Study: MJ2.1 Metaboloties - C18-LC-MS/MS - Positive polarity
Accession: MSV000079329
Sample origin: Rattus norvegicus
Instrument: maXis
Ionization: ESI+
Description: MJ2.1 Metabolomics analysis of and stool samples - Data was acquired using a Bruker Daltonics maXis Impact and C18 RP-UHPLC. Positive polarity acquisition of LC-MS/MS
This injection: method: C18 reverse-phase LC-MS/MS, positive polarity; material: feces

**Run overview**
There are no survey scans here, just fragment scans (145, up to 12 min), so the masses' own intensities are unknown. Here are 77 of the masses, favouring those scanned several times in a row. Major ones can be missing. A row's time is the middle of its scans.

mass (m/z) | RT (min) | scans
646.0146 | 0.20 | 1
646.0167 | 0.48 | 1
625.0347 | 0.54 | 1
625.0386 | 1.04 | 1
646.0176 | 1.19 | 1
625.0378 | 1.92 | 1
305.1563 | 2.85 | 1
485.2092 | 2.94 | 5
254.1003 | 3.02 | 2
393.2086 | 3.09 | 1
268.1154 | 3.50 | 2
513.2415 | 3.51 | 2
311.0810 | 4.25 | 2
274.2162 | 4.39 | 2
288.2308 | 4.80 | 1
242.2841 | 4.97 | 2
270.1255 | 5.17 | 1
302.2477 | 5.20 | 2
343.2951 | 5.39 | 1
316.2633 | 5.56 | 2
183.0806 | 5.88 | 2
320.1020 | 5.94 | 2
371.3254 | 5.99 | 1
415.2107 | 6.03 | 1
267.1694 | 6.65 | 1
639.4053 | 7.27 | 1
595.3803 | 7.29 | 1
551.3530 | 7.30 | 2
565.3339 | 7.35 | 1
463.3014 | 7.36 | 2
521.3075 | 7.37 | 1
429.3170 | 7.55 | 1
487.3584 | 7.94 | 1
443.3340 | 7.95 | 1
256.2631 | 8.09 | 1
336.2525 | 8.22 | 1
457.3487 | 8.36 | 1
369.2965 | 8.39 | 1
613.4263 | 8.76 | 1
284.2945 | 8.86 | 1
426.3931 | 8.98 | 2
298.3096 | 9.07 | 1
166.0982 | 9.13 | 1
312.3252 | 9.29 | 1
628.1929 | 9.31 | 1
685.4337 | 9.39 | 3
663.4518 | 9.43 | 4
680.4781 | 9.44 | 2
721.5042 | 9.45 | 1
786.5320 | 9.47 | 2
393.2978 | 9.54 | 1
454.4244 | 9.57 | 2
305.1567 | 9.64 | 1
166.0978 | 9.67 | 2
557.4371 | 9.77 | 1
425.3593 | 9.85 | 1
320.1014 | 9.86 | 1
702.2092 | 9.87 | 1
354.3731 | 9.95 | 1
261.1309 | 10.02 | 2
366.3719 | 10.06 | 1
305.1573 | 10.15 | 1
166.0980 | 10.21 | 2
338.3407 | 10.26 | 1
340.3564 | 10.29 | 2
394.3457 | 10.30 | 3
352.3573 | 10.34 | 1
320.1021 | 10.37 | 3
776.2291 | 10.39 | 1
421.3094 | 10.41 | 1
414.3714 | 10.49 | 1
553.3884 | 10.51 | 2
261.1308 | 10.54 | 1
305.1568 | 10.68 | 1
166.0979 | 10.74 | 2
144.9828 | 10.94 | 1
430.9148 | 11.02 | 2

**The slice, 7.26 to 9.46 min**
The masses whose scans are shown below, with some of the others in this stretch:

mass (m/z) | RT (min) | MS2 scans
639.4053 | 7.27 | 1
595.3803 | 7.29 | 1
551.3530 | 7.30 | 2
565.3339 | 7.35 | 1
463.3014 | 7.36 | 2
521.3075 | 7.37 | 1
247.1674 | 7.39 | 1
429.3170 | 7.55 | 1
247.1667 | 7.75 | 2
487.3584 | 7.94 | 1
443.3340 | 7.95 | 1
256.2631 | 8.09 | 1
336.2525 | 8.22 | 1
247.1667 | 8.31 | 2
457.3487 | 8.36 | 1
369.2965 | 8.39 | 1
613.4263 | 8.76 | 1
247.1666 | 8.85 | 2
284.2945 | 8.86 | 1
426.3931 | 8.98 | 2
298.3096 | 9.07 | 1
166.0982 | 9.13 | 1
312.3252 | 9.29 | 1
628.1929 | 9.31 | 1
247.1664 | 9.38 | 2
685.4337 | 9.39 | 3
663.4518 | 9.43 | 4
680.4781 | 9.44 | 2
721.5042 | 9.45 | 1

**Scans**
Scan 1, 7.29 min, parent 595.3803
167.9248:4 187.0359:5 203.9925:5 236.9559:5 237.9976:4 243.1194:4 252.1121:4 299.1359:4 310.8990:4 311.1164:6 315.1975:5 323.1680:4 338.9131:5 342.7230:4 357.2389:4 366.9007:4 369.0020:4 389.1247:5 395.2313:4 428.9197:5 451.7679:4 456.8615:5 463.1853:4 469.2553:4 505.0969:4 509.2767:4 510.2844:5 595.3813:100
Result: Ion formula C31H56NaO9+; adduct and structure open. Another ion of the same compound would help confirm this.

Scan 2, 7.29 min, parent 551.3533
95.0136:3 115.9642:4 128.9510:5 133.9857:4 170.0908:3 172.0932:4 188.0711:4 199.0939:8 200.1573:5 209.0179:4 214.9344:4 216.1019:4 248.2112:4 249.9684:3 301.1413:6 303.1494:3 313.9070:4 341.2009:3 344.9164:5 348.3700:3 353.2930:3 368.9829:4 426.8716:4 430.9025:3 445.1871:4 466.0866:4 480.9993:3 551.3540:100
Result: Ion formula probably C29H52NaO8+. Another ion of the same compound would help confirm this.

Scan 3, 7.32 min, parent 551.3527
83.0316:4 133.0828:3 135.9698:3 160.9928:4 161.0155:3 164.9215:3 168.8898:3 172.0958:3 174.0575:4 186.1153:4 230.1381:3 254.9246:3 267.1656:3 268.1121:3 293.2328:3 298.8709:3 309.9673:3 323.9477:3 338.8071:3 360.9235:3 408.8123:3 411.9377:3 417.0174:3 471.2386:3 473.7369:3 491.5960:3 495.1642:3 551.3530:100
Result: Ion formula probably C29H52NaO8+. Another ion of the same compound would help confirm this.

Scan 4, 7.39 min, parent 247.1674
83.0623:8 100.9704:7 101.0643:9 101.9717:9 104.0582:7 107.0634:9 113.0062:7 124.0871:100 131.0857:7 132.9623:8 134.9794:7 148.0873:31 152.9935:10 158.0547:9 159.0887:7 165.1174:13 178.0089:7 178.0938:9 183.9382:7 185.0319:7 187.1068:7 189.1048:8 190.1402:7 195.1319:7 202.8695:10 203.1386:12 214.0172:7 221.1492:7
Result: Ion formula probably C12H19N6+. A better scan would help confirm this.
Peaks:
  124.0871 C6H10N3+
  148.0873 C8H10N3+

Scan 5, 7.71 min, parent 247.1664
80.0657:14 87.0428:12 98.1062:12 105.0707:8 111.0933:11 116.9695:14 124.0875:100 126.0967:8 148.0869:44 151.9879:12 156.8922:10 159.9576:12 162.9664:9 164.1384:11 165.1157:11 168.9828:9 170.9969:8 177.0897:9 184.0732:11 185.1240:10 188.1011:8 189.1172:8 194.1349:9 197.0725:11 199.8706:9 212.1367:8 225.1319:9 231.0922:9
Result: Ion formula probably C12H19N6+. A better scan would help confirm this.
Peaks:
  105.0707 C8H9+
  124.0875 C6H10N3+
  148.0869 C8H10N3+

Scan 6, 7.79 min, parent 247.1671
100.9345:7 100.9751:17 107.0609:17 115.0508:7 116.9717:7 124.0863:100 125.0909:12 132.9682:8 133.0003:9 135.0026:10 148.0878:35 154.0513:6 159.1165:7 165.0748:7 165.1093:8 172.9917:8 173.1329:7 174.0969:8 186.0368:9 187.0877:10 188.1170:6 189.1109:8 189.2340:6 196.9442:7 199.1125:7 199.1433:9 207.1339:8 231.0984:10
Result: Ion formula probably C12H19N6+. A better scan would help confirm this.
Peaks:
  107.0609 C6H7N2+
  124.0863 C6H10N3+
  148.0878 C8H10N3+

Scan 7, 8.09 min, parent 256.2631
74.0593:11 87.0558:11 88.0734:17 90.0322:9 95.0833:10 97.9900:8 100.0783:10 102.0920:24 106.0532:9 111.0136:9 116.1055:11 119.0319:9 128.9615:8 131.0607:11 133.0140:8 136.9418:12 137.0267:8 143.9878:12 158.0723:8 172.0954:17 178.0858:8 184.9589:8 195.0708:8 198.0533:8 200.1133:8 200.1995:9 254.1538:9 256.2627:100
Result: Ion formula probably C16H34NO+.

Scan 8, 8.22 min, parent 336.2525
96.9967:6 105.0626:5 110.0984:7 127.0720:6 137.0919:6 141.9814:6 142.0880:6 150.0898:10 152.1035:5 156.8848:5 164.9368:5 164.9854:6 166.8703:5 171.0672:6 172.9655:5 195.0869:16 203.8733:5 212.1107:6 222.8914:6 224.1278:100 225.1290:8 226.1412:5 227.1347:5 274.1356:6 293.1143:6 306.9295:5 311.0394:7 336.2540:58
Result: Ion formula C20H34NO3+; adduct and structure open.
Peaks:
  224.1278 C12H18NO3+
  336.2540 C20H34NO3+ (precursor)

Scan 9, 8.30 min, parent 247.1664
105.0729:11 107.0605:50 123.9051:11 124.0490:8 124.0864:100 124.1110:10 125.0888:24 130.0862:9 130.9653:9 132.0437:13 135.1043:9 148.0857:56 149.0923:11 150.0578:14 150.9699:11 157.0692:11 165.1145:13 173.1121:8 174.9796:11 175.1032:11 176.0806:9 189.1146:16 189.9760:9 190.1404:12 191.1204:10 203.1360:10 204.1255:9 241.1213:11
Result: Ion formula C12H19N6+; adduct and structure open. A better scan would help confirm this.

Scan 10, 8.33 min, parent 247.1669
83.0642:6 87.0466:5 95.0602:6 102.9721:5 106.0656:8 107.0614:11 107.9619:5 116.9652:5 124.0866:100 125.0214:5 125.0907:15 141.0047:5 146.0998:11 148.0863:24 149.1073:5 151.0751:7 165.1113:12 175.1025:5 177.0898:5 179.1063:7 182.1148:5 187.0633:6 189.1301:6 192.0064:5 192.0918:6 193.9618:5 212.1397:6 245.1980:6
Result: Ion formula probably C12H19N6+. A better scan would help confirm this.
Peaks:
  95.0602 C5H7N2+
  106.0656 C7H8N+
  124.0866 C6H10N3+
  148.0863 C8H10N3+
  149.1073 C9H13N2+

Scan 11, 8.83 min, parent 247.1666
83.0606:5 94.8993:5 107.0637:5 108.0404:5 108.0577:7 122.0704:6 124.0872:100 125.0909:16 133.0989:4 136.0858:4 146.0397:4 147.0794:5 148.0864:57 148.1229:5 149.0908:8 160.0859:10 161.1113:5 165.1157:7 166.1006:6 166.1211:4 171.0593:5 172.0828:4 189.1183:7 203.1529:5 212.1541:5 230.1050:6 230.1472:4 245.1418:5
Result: Ion formula C12H19N6+; adduct and structure open. A better scan would help confirm this.
Peaks:
  83.0606 C4H7N2+
  122.0704 C6H8N3+
  124.0872 C6H10N3+
  148.0864 C8H10N3+

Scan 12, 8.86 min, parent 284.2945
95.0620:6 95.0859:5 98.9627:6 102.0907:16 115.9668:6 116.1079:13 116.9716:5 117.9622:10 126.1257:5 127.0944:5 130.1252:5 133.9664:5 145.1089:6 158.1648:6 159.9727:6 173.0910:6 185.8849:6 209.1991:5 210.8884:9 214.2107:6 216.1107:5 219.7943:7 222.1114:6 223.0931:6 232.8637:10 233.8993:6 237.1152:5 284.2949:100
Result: Likely formula C18H37NO ([M+H]+, ion C18H38NO+).

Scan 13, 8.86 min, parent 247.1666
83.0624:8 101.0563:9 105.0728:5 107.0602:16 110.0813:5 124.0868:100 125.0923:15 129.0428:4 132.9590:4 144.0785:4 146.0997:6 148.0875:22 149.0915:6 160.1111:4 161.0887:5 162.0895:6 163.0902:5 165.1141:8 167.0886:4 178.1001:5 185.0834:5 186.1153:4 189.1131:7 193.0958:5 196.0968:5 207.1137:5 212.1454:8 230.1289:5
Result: Ion formula C12H19N6+; adduct and structure open. A better scan would help confirm this.
Peaks:
  107.0602 C6H7N2+
  124.0868 C6H10N3+
  148.0875 C8H10N3+
  165.1141 C8H13N4+
  189.1131 C10H13N4+

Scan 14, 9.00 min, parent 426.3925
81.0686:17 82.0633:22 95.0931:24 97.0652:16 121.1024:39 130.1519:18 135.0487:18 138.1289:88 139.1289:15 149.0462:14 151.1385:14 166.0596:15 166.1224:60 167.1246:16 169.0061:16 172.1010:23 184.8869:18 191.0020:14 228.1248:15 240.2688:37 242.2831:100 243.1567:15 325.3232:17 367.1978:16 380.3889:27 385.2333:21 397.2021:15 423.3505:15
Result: Ion formula probably C26H52NO3+.

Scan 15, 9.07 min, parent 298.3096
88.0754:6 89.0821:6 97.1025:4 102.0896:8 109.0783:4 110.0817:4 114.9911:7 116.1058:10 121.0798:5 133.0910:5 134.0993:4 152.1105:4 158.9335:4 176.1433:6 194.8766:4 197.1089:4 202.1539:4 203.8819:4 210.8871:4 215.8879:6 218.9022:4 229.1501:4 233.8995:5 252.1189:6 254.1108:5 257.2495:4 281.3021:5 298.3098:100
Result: Likely formula C19H39NO ([M+H]+, ion C19H40NO+).

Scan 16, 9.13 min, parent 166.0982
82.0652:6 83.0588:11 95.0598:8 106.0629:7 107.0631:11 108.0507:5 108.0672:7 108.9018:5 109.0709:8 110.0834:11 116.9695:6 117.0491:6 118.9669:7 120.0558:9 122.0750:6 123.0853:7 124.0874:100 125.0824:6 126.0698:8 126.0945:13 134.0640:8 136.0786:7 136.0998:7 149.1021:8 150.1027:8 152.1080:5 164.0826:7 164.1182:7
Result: Likely formula C8H11N3O ([M+H]+, ion C8H12N3O+). A better scan would help confirm this.
Peaks:
  82.0652 C5H8N+
  95.0598 C5H7N2+
  120.0558 C6H6N3+
  124.0874 C6H10N3+

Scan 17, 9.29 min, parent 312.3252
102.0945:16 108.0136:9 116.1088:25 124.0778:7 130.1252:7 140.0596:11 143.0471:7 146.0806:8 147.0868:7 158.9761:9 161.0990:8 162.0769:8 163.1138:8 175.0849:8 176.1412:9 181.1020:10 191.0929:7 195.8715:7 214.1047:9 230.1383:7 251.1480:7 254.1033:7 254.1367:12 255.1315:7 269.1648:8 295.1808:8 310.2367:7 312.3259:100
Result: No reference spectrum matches. No formula scored well.

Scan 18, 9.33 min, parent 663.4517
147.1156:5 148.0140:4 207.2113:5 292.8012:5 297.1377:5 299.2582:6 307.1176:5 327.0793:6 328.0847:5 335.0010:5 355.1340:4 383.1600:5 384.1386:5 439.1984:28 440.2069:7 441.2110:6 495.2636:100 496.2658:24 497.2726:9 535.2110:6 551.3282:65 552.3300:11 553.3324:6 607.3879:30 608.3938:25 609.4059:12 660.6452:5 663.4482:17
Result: [M+H]+ of C42H63O4P, probably Tris(2,4-di-tert-butylphenyl)phosphate, CC(C)(C)c1ccc(OP(=O)(Oc2ccc(C(C)(C)C)cc2C(C)(C)C)Oc2ccc(C(C)(C)C)cc2C(C)(C)C)c(C(C)(C)C)c1. Likely class: Organic phosphoric acids and derivatives.
Peaks:
  207.2113 C15H27+
  495.2636 C30H40O4P+
  551.3282 C34H48O4P+
  609.4059 C38H58O4P+
  663.4482 C42H64O4P+ (precursor)
Possible structures for C42H63O4P [M+H]+ (probability):
  Tris(2,4-di-tert-butylphenyl)phosphate, CC(C)(C)c1ccc(OP(=O)(Oc2ccc(C(C)(C)C)cc2C(C)(C)C)Oc2ccc(C(C)(C)C)cc2C(C)(C)C)c(C(C)(C)C)c1 (80%)
  other (20%)

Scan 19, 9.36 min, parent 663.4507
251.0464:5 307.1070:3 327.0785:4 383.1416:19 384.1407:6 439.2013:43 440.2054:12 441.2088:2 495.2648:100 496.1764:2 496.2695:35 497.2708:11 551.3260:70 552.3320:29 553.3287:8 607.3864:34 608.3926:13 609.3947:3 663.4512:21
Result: Tris(2,4-di-tert-butylphenyl)phosphate, C42H63O4P, [M+H]+, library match (level 2). SMILES CC(C)(C)c1ccc(OP(=O)(Oc2ccc(C(C)(C)C)cc2C(C)(C)C)Oc2ccc(C(C)(C)C)cc2C(C)(C)C)c(C(C)(C)C)c1 Isomers are not excluded.
Peaks:
  327.0785 C18H16O4P+
  383.1416 C22H24O4P+
  439.2013 C26H32O4P+
  495.2648 C30H40O4P+
  551.3260 C34H48O4P+
  663.4512 C42H64O4P+ (precursor)

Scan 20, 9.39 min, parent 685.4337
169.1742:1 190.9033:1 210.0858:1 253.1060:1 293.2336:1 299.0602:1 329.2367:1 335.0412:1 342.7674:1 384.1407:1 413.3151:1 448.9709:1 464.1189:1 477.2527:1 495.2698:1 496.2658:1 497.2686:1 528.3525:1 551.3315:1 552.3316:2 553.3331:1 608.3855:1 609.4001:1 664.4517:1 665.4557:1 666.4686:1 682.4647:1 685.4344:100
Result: Elutes with scan 18, and together they fit one molecule, C42H63O4P, as [M+H]+ there and [M+Na]+ here. The ion is then C42H63NaO4P+.

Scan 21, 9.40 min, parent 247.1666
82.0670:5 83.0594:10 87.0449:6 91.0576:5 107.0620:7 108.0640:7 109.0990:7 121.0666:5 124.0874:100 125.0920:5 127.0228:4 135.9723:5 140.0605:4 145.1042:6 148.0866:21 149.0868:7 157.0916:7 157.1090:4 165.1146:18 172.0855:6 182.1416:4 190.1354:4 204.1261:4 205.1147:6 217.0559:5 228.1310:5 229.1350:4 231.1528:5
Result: Ion formula C12H19N6+; adduct and structure open. A better scan would help confirm this.
Peaks:
  83.0594 C4H7N2+
  124.0874 C6H10N3+
  148.0866 C8H10N3+

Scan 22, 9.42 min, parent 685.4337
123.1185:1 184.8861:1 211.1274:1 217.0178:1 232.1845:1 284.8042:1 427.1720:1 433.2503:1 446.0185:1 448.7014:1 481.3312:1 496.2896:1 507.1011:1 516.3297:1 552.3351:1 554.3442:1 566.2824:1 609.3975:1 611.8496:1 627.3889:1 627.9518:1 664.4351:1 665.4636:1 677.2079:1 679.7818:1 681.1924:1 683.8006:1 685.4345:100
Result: Appears at about the same time as scan 18, and together they fit one molecule, C42H63O4P, as [M+H]+ there and [M+Na]+ here. So this ion is probably C42H63NaO4P+.

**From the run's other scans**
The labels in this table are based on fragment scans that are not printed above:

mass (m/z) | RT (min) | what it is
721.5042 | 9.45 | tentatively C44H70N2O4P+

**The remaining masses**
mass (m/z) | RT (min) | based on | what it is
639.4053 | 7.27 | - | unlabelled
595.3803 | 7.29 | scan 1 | probably C31H56NaO9+
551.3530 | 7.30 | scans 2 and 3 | tentatively C29H52NaO8+
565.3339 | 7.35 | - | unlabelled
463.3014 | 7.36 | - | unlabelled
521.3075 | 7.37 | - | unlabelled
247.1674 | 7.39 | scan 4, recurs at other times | tentatively C12H19N6+ (perhaps background, or a peak's tail)
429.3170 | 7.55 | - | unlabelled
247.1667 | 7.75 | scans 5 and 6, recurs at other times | tentatively C12H19N6+ (perhaps background, or a peak's tail)
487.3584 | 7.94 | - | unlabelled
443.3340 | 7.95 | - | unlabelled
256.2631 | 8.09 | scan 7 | tentatively C16H34NO+
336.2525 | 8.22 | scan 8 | C20H34NO3+
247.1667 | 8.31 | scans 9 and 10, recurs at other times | probably C12H19N6+ (perhaps background, or a peak's tail)
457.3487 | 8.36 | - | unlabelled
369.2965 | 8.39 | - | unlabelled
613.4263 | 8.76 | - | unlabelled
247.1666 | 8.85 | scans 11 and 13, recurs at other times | probably C12H19N6+ (perhaps background, or a peak's tail)
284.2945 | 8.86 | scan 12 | probably C18H37NO [M+H]+
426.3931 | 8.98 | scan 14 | tentatively C26H52NO3+
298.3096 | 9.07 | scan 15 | probably C19H39NO [M+H]+
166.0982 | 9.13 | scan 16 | probably C8H11N3O [M+H]+
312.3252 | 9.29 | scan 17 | unlabelled
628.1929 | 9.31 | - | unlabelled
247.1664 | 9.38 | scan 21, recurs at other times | probably C12H19N6+ (perhaps background, or a peak's tail)
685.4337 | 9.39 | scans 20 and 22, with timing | probably [M+Na]+ of the molecule that gives 663.4518 (likely Tris(2,4-di-tert-butylphenyl)phosphate), usually a lab contaminant
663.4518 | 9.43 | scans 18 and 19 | likely Tris(2,4-di-tert-butylphenyl)phosphate, C42H63O4P [M+H]+, usually a lab contaminant
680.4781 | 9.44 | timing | probably [M+NH4]+ of the molecule that gives 663.4518 (likely Tris(2,4-di-tert-butylphenyl)phosphate), usually a lab contaminant

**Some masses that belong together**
- At 9.43 min, 3 masses probably come from one molecule, likely Tris(2,4-di-tert-butylphenyl)phosphate (C42H63O4P), usually a lab contaminant: 663.4518 [M+H]+, 685.4337 [M+Na]+ and 680.4781 [M+NH4]+.